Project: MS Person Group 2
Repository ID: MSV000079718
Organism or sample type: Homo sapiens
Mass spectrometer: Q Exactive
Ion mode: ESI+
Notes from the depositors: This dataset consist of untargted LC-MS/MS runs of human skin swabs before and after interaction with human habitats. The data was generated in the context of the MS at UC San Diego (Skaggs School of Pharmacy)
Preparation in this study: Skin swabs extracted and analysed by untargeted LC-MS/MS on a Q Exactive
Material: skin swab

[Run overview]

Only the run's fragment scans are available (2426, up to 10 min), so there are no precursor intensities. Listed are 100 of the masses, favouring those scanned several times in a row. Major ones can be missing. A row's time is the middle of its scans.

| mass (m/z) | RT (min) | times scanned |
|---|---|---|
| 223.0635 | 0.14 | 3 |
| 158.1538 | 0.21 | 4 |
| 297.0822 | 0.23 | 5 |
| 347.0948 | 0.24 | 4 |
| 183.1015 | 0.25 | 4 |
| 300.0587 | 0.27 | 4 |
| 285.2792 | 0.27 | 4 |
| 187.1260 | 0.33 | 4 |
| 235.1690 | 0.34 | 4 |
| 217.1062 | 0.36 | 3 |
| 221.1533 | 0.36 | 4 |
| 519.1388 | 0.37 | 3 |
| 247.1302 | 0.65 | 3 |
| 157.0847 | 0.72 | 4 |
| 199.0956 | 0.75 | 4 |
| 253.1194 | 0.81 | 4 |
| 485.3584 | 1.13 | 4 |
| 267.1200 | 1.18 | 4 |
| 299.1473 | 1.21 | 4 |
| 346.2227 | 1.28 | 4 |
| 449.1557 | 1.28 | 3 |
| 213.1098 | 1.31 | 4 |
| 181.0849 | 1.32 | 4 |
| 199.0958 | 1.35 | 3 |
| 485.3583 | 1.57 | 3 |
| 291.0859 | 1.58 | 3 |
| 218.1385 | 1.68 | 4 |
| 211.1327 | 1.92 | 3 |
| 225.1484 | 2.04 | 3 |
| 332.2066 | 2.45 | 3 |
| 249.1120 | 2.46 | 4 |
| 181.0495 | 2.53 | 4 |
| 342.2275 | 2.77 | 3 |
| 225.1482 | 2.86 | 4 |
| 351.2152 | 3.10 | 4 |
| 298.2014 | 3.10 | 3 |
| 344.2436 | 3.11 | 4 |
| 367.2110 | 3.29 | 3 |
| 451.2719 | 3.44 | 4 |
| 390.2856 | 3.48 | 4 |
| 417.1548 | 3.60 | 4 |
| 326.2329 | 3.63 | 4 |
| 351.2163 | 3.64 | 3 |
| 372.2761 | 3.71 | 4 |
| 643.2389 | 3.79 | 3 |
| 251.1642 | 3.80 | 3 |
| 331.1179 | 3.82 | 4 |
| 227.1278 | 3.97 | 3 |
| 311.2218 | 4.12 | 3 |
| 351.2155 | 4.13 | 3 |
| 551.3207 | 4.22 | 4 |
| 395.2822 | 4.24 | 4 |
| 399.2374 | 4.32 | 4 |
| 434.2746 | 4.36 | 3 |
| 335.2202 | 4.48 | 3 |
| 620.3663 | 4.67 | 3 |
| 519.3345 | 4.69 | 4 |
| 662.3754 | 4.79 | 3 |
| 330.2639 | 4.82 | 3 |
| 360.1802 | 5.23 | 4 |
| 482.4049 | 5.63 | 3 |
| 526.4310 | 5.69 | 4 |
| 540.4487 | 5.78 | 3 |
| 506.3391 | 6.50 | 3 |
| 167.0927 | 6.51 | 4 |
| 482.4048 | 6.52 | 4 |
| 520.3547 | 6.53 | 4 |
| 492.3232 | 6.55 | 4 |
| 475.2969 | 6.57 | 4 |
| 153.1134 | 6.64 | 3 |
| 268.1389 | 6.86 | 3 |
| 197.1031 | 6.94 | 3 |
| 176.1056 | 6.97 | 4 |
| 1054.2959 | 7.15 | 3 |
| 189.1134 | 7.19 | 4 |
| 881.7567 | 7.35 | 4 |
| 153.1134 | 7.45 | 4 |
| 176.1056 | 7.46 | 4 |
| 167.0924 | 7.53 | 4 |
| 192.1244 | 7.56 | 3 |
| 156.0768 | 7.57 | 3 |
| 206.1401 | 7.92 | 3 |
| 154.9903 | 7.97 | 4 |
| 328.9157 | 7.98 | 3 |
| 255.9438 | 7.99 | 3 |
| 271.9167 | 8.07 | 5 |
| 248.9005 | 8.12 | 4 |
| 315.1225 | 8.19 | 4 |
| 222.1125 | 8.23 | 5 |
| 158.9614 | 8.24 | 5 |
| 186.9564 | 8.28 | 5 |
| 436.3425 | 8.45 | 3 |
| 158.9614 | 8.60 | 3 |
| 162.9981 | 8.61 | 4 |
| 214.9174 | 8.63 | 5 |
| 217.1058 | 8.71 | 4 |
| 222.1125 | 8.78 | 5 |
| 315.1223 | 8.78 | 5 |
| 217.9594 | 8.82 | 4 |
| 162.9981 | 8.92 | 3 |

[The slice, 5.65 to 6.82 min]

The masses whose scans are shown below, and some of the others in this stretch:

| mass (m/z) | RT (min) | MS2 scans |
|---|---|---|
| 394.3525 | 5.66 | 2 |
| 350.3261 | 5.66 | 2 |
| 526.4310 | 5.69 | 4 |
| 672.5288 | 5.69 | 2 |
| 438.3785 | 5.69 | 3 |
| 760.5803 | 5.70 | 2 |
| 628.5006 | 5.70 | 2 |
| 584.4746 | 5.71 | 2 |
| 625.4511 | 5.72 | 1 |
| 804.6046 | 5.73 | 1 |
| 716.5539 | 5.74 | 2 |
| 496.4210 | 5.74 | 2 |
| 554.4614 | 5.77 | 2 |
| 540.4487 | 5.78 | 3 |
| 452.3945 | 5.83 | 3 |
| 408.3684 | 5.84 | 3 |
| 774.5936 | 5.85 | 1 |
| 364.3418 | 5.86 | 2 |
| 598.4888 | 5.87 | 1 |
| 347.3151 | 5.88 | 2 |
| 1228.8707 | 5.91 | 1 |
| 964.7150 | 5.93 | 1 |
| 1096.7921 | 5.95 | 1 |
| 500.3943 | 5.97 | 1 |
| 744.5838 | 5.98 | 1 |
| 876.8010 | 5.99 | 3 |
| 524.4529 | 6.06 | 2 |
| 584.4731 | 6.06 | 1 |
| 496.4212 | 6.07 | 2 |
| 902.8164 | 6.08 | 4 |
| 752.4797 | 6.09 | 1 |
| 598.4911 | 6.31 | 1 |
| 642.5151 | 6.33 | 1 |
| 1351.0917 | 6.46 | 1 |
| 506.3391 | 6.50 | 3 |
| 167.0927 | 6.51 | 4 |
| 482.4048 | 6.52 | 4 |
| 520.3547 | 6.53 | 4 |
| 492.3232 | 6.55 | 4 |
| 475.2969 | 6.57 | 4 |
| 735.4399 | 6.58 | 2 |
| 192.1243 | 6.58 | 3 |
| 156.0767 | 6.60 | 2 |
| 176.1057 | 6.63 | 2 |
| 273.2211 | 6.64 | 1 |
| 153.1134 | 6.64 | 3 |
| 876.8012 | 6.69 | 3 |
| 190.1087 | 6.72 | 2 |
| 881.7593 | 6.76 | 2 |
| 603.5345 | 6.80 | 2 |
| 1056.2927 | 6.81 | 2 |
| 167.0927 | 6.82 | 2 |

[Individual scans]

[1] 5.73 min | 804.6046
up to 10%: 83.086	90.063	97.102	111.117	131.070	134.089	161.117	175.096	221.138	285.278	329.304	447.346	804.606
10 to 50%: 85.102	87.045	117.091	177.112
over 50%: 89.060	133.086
C40H86NO14+; most likely C40H82O14 as [M+NH4]+. No structure assigned. (p = 0.93).
Annotated peaks:
  83.086 C6H11+
  85.102 C6H13+
  87.045 C4H7O2+
  89.060 C4H9O2+
  97.102 C7H13+
  117.091 C6H13O2+
  131.070 C6H11O3+
  133.086 C6H13O3+
  177.112 C8H17O4+
  285.278 C18H37O2+
  804.606 C40H86NO14+ precursor
Candidates for C40H82O14 [M+NH4]+, with the chance of each:
  0.49 CCCCCCCCCCCCCCOCCOCCOCCOCCOCCOCCOCCOCCOCCOCCOCCOCCOCCO
  0.51 not listed

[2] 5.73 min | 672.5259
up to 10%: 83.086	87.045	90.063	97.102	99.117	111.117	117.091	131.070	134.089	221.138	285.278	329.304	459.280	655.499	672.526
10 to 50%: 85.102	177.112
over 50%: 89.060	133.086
C34H74NO11+; most likely C34H70O11 as [M+NH4]+. No structure assigned. (p = 0.98). Class: Organooxygen compounds.
Annotated peaks:
  85.102 C6H13+
  87.045 C4H7O2+
  89.060 C4H9O2+
  97.102 C7H13+
  117.091 C6H13O2+
  133.086 C6H13O3+
  177.112 C8H17O4+
  285.278 C18H37O2+
  672.526 C34H74NO11+ precursor
Candidates for C34H70O11 [M+NH4]+, with the chance of each:
  0.50 CCCCCCCCCCCCCCOCCOCCOCCOCCOCCOCCOCCOCCOCCOCCO
  0.50 not listed

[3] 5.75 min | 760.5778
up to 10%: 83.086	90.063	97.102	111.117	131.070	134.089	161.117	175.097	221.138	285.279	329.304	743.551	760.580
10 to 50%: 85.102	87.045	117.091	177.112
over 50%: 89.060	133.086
C38H82NO13+; most likely C38H78O13 as [M+NH4]+. No structure assigned. (p = 0.97).
Annotated peaks:
  83.086 C6H11+
  85.102 C6H13+
  87.045 C4H7O2+
  89.060 C4H9O2+
  97.102 C7H13+
  117.091 C6H13O2+
  133.086 C6H13O3+
  177.112 C8H17O4+
  285.279 C18H37O2+
  760.580 C38H82NO13+ precursor

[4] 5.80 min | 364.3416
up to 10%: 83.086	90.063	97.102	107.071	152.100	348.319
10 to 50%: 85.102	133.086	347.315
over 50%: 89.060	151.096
[M+NH4]+ of C20H42O4; a weak lead is 2-[2-(2-tetradecoxyethoxy)ethoxy]ethanol, CCCCCCCCCCCCCCOCCOCCOCCO or something close to it. (p = 0.61).
Annotated peaks:
  85.102 C6H13+
  107.071 C4H11O3+
  151.096 C6H15O4+
  347.315 C20H43O4+

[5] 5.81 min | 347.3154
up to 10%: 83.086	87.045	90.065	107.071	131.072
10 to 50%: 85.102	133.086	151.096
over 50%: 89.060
Elutes with scan 4, and the two masses fit one molecule, C20H42O4, as [M+NH4]+ there and [M+H]+ here. That would make the ion C20H43O4+.
Annotated peaks:
  85.102 C6H13+
  87.045 C4H7O2+
  107.071 C4H11O3+
  151.096 C6H15O4+

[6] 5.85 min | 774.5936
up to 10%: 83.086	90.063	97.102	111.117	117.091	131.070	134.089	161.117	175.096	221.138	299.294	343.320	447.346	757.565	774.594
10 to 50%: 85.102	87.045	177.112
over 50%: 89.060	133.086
C39H84NO13+; most likely C39H80O13 as [M+NH4]+. No structure assigned. (p = 0.99). Class: Organooxygen compounds.
Annotated peaks:
  83.086 C6H11+
  85.102 C6H13+
  87.045 C4H7O2+
  89.060 C4H9O2+
  97.102 C7H13+
  117.091 C6H13O2+
  133.086 C6H13O3+
  177.112 C8H17O4+
  774.594 C39H84NO13+ precursor
Candidates for C39H80O13 [M+NH4]+, with the chance of each:
  0.49 CCCCCCCCCCCCCCCOCCOCCOCCOCCOCCOCCOCCOCCOCCOCCOCCOCCO
  0.51 not listed

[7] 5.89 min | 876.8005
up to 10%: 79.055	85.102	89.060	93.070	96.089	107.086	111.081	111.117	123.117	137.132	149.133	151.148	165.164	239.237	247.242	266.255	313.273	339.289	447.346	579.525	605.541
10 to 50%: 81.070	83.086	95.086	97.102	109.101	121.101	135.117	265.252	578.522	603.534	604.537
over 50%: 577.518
[M+NH4]+ of TG 52:2, C55H102O6 (rule-based lipid annotation). Sum composition; the individual chains are not resolved.
Annotated peaks:
  79.055 C6H7+
  81.070 C6H9+
  83.086 C6H11+
  85.102 C6H13+
  93.070 C7H9+
  95.086 C7H11+
  97.102 C7H13+
  107.086 C8H11+
  109.101 C8H13+
  111.117 C8H15+
  123.117 C9H15+
  135.117 C10H15+
  149.133 C11H17+
  239.237 C16H31O+
  247.242 C18H31+
  265.252 C18H33O+
  577.518 C37H69O4+
  603.534 C39H71O4+

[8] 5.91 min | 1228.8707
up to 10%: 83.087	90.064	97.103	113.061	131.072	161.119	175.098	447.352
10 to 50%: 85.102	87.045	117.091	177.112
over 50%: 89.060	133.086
C60H126NO23+; most likely C60H122O23 as [M+NH4]+. No structure assigned. (p = 0.75).
Annotated peaks:
  85.102 C6H13+
  87.045 C4H7O2+
  89.060 C4H9O2+
  117.091 C6H13O2+
  133.086 C6H13O3+
  177.112 C8H17O4+
Candidates for C60H122O23 [M+NH4]+, with the chance of each:
  0.34 CCCCCCCCCCCCCCCCOCCOCCOCCOCCOCCOCCOCCOCCOCCOCCOCCOCCOCCOCCOCCOCCOCCOCCOCCOCCOCCOCCO
  0.03 CCCCCCCCCCCCCCC(C)OCCOCCOCCOCCOCCOCCOCCOCCOCCOCCOCCOCCOCCOCCOCCOCCOCCOCCOCCOCCOCCOCCO (in silico)
  0.63 not listed

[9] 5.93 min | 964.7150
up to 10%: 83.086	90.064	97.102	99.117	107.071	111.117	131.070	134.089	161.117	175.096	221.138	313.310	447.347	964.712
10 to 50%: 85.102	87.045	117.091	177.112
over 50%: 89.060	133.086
C48H102NO17+; most likely C48H98O17 as [M+NH4]+. No structure assigned. (p = 0.96).
Annotated peaks:
  83.086 C6H11+
  85.102 C6H13+
  87.045 C4H7O2+
  89.060 C4H9O2+
  97.102 C7H13+
  117.091 C6H13O2+
  131.070 C6H11O3+
  133.086 C6H13O3+
  177.112 C8H17O4+
  964.712 C48H102NO17+ precursor

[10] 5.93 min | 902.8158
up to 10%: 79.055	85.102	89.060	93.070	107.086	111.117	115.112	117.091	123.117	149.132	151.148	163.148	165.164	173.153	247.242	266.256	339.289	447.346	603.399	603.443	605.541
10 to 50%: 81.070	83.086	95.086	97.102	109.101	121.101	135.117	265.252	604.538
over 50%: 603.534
[M+NH4]+ of TG 54:3, C57H104O6 (rule-based lipid annotation). Only the total of carbons and double bonds is known.
Annotated peaks:
  79.055 C6H7+
  81.070 C6H9+
  83.086 C6H11+
  93.070 C7H9+
  95.086 C7H11+
  97.102 C7H13+
  107.086 C8H11+
  109.101 C8H13+
  111.117 C8H15+
  123.117 C9H15+
  135.117 C10H15+
  149.132 C11H17+
  173.153 C10H21O2+
  247.242 C18H31+
  265.252 C18H33O+
  603.534 C39H71O4+

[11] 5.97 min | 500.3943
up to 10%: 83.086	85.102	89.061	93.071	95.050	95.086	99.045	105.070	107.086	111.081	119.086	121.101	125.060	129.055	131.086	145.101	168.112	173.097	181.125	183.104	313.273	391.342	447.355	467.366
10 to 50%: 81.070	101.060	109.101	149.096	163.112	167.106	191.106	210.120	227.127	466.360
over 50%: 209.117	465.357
C28H54NO6+; most likely C28H50O6 as [M+NH4]+. No structure assigned. (p = 0.98).
Annotated peaks:
  81.070 C6H9+
  85.102 C6H13+
  95.050 C6H7O+
  95.086 C7H11+
  101.060 C5H9O2+
  105.070 C8H9+
  107.086 C8H11+
  109.101 C8H13+
  119.086 C9H11+
  125.060 C7H9O2+
  129.055 C6H9O3+
  131.086 C10H11+
  145.101 C11H13+
  149.096 C10H13O+
  163.112 C11H15O+
  167.106 C10H15O2+
  173.097 C12H13O+
  191.106 C12H15O2+
  209.117 C12H17O3+
  227.127 C12H19O4+
  391.342 C22H47O5+
  465.357 C28H49O5+

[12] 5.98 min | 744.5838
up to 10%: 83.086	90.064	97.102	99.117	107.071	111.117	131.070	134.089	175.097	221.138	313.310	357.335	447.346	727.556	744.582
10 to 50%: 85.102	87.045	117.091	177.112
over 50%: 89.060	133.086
C38H82NO12+; most likely C38H78O12 as [M+NH4]+. No structure assigned. (p = 0.96).
Annotated peaks:
  83.086 C6H11+
  85.102 C6H13+
  87.045 C4H7O2+
  89.060 C4H9O2+
  97.102 C7H13+
  117.091 C6H13O2+
  133.086 C6H13O3+
  177.112 C8H17O4+
  313.310 C20H41O2+
  744.582 C38H82NO12+ precursor
Candidates for C38H78O12 [M+NH4]+, with the chance of each:
  0.44 CCCCCCCCCCCCCCCCOCCOCCOCCOCCOCCOCCOCCOCCOCCOCCOCCO
  0.56 not listed

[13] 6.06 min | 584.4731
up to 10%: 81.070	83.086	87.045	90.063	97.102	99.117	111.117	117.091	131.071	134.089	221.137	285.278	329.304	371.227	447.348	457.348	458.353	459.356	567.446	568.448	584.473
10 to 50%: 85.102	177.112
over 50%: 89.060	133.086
The ion is C30H66NO9+. (p = 1.00).
Annotated peaks:
  83.086 C6H11+
  85.102 C6H13+
  87.045 C4H7O2+
  89.060 C4H9O2+
  97.102 C7H13+
  117.091 C6H13O2+
  133.086 C6H13O3+
  177.112 C8H17O4+
  285.278 C18H37O2+
  371.227 C16H35O9+
  567.446 C30H63O9+
  584.473 C30H66NO9+ precursor

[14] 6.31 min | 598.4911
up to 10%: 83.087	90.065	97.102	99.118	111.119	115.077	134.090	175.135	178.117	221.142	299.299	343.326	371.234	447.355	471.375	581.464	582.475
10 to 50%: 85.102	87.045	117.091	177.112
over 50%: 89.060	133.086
The ion is C31H68NO9+. (p = 1.00). Class: Organooxygen compounds.
Annotated peaks:
  85.102 C6H13+
  87.045 C4H7O2+
  97.102 C7H13+
  117.091 C6H13O2+
  581.464 C31H65O9+

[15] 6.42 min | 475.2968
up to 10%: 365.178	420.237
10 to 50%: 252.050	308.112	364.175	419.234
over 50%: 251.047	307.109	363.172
C28H44O4P+; most likely C28H43O4P as [M+H]+. No structure assigned. (p = 0.90). Class: Organic phosphoric acids and derivatives.
Annotated peaks:
  251.047 C12H12O4P+
  307.109 C16H20O4P+
  363.172 C20H28O4P+
  419.234 C24H36O4P+

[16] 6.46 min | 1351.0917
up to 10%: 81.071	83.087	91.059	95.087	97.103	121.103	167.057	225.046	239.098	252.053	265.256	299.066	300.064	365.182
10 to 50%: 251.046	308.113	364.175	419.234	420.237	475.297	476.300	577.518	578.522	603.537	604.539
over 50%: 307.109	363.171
Best ion formula, uncertain: C72H152NO20+. This ion alone may not settle the call.

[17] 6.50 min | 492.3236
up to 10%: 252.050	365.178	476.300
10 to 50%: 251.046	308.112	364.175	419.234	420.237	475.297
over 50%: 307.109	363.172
Appears at about the same time as scan 15, and together they fit one molecule, C28H43O4P, as [M+H]+ there and [M+NH4]+ here. Tentatively bis(2,4-ditert-butylphenyl) hydrogen phosphate, CC(C)(C)c1ccc(OP(=O)(O)Oc2ccc(C(C)(C)C)cc2C(C)(C)C)c(C(C)(C)C)c1 (C28H43O4P, [M+NH4]+). (p = 0.64). Class: Organic phosphoric acids and derivatives.
Annotated peaks:
  251.046 C12H12O4P+
  307.109 C16H20O4P+
  363.172 C20H28O4P+
  419.234 C24H36O4P+
  475.297 C28H44O4P+
Candidates for C28H43O4P [M+NH4]+, with the chance of each:
  0.64 bis(2,4-ditert-butylphenyl) hydrogen phosphate, CC(C)(C)c1ccc(OP(=O)(O)Oc2ccc(C(C)(C)C)cc2C(C)(C)C)c(C(C)(C)C)c1
  0.04 bis(2,6-ditert-butylphenyl) hydrogen phosphate, CC(C)(C)c1cccc(C(C)(C)C)c1OP(=O)(O)Oc1c(C(C)(C)C)cccc1C(C)(C)C
  0.03 bis(3,5-ditert-butylphenyl) hydrogen phosphate, CC(C)(C)c1cc(OP(=O)(O)Oc2cc(C(C)(C)C)cc(C(C)(C)C)c2)cc(C(C)(C)C)c1
  0.29 not listed

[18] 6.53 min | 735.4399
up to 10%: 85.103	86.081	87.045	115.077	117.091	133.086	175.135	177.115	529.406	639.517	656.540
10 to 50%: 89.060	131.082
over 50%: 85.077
Fragments with one fitting formula: 133.086 C6H13O3+, 131.082 C5H11N2O2+, 89.060 C4H9O2+, 85.077 C4H9N2+.

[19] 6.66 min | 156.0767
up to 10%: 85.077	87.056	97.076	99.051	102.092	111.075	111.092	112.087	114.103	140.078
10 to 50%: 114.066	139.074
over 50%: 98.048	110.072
C6H10N3O2+; most likely C6H9N3O2 as [M+H]+. No structure assigned. (p = 0.80).
Annotated peaks:
  87.056 C3H7N2O+
  97.076 C5H9N2+
  110.072 C5H8N3+
  114.066 C4H8N3O+
  139.074 C6H9N3O+•

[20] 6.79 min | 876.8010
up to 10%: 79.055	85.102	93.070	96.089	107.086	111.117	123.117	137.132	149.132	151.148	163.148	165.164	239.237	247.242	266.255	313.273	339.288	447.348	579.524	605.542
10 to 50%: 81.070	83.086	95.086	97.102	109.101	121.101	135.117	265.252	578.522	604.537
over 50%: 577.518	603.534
Level 3: TG 52:2 | C55H102O6 | [M+NH4]+.
Annotated peaks:
  79.055 C6H7+
  81.070 C6H9+
  83.086 C6H11+
  85.102 C6H13+
  93.070 C7H9+
  95.086 C7H11+
  97.102 C7H13+
  107.086 C8H11+
  109.101 C8H13+
  111.117 C8H15+
  123.117 C9H15+
  135.117 C10H15+
  149.132 C11H17+
  239.237 C16H31O+
  247.242 C18H31+
  265.252 C18H33O+
  577.518 C37H69O4+
  603.534 C39H71O4+

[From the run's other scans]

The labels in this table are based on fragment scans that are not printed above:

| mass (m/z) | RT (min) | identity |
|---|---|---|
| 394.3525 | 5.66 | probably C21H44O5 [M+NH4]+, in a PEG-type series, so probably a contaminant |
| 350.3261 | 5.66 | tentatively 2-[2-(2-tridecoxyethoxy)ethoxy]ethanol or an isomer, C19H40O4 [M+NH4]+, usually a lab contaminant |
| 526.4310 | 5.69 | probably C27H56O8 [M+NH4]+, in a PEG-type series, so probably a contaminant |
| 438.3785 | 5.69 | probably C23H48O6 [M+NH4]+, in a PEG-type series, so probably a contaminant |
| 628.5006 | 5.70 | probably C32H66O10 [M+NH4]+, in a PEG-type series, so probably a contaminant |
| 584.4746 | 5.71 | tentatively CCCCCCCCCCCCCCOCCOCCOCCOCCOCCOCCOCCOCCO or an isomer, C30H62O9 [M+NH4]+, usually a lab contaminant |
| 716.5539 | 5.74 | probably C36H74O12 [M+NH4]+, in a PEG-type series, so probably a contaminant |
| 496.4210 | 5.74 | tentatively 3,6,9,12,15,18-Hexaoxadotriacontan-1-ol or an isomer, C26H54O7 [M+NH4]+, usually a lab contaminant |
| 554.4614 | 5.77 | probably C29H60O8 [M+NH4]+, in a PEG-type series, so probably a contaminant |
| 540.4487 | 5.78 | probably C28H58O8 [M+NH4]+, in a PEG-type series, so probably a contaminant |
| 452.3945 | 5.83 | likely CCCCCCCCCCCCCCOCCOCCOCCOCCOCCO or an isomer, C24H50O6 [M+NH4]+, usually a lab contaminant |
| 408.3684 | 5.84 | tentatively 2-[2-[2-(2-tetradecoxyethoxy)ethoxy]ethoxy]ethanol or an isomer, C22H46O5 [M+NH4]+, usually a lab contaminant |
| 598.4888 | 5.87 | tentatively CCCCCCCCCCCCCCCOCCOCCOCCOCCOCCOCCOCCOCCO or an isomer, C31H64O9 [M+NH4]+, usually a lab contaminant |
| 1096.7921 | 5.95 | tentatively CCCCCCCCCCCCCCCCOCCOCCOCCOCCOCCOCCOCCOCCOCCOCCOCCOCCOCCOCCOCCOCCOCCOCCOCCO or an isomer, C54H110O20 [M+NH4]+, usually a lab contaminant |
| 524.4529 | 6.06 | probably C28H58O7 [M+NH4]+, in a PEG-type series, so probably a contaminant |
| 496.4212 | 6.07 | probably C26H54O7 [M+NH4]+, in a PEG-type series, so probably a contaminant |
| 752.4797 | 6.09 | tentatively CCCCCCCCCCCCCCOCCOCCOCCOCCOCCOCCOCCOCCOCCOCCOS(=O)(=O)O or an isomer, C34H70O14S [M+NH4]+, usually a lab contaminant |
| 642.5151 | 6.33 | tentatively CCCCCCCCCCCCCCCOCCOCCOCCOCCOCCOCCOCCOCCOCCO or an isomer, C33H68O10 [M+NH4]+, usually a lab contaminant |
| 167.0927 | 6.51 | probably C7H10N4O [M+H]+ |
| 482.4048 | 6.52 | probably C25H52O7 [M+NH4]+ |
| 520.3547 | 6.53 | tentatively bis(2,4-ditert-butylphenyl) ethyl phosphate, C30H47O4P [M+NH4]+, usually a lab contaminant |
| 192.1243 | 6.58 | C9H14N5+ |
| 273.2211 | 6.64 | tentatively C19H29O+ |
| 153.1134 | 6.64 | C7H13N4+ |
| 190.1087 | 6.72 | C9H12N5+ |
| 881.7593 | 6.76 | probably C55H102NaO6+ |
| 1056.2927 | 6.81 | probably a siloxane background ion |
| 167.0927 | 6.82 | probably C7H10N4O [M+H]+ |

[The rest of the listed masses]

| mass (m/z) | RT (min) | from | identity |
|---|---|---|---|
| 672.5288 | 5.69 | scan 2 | probably C34H70O11 [M+NH4]+, in a PEG-type series, so probably a contaminant |
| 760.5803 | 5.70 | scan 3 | probably C38H78O13 [M+NH4]+, in a PEG-type series, so probably a contaminant |
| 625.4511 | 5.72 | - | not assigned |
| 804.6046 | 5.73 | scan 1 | probably C40H82O14 [M+NH4]+, in a PEG-type series, so probably a contaminant |
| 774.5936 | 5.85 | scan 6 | probably C39H80O13 [M+NH4]+, in a PEG-type series, so probably a contaminant |
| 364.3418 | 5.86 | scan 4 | tentatively 2-[2-(2-tetradecoxyethoxy)ethoxy]ethanol or an isomer, C20H42O4 [M+NH4]+, usually a lab contaminant |
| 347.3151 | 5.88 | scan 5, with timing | probably [M+H]+ of the molecule that gives 364.3418 (tentatively 2-[2-(2-tetradecoxyethoxy)ethoxy]ethanol or an isomer), usually a lab contaminant |
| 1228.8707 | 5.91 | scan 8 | probably C60H122O23 [M+NH4]+, in a PEG-type series, so probably a contaminant |
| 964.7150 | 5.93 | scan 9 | probably C48H98O17 [M+NH4]+, in a PEG-type series, so probably a contaminant |
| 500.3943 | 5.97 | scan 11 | probably C28H50O6 [M+NH4]+ |
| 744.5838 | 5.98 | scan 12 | probably C38H78O12 [M+NH4]+, in a PEG-type series, so probably a contaminant |
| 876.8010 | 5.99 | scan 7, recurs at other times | TG 52:2, C55H102O6 [M+NH4]+ (perhaps background, or a peak's tail) |
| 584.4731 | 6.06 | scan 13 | C30H66NO9+, in a PEG-type series, so probably a contaminant |
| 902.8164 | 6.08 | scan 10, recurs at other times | TG 54:3, C57H104O6 [M+NH4]+ (perhaps background, or a peak's tail) |
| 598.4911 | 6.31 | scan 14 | C31H68NO9+ |
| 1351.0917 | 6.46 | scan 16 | tentatively C72H152NO20+ |
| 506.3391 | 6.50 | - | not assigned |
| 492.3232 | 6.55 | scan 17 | tentatively bis(2,4-ditert-butylphenyl) hydrogen phosphate, C28H43O4P [M+NH4]+, usually a lab contaminant |
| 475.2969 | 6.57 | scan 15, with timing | probably [M+H]+ of the molecule that gives 492.3232 (C28H43O4P), usually a lab contaminant |
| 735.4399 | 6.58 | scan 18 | not assigned |
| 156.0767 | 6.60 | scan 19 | probably C6H9N3O2 [M+H]+ |
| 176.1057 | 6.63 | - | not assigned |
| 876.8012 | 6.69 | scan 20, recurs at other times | TG 52:2, C55H102O6 [M+NH4]+ (perhaps background, or a peak's tail) |
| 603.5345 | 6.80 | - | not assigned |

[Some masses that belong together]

- At 5.86 min, 2 masses probably come from one molecule, tentatively 2-[2-(2-tetradecoxyethoxy)ethoxy]ethanol or an isomer (C20H42O4), usually a lab contaminant: 364.3418 [M+NH4]+ and 347.3151 [M+H]+.
- At 6.55 min, 2 masses probably come from one molecule, tentatively bis(2,4-ditert-butylphenyl) hydrogen phosphate (C28H43O4P), usually a lab contaminant: 492.3232 [M+NH4]+ and 475.2969 [M+H]+.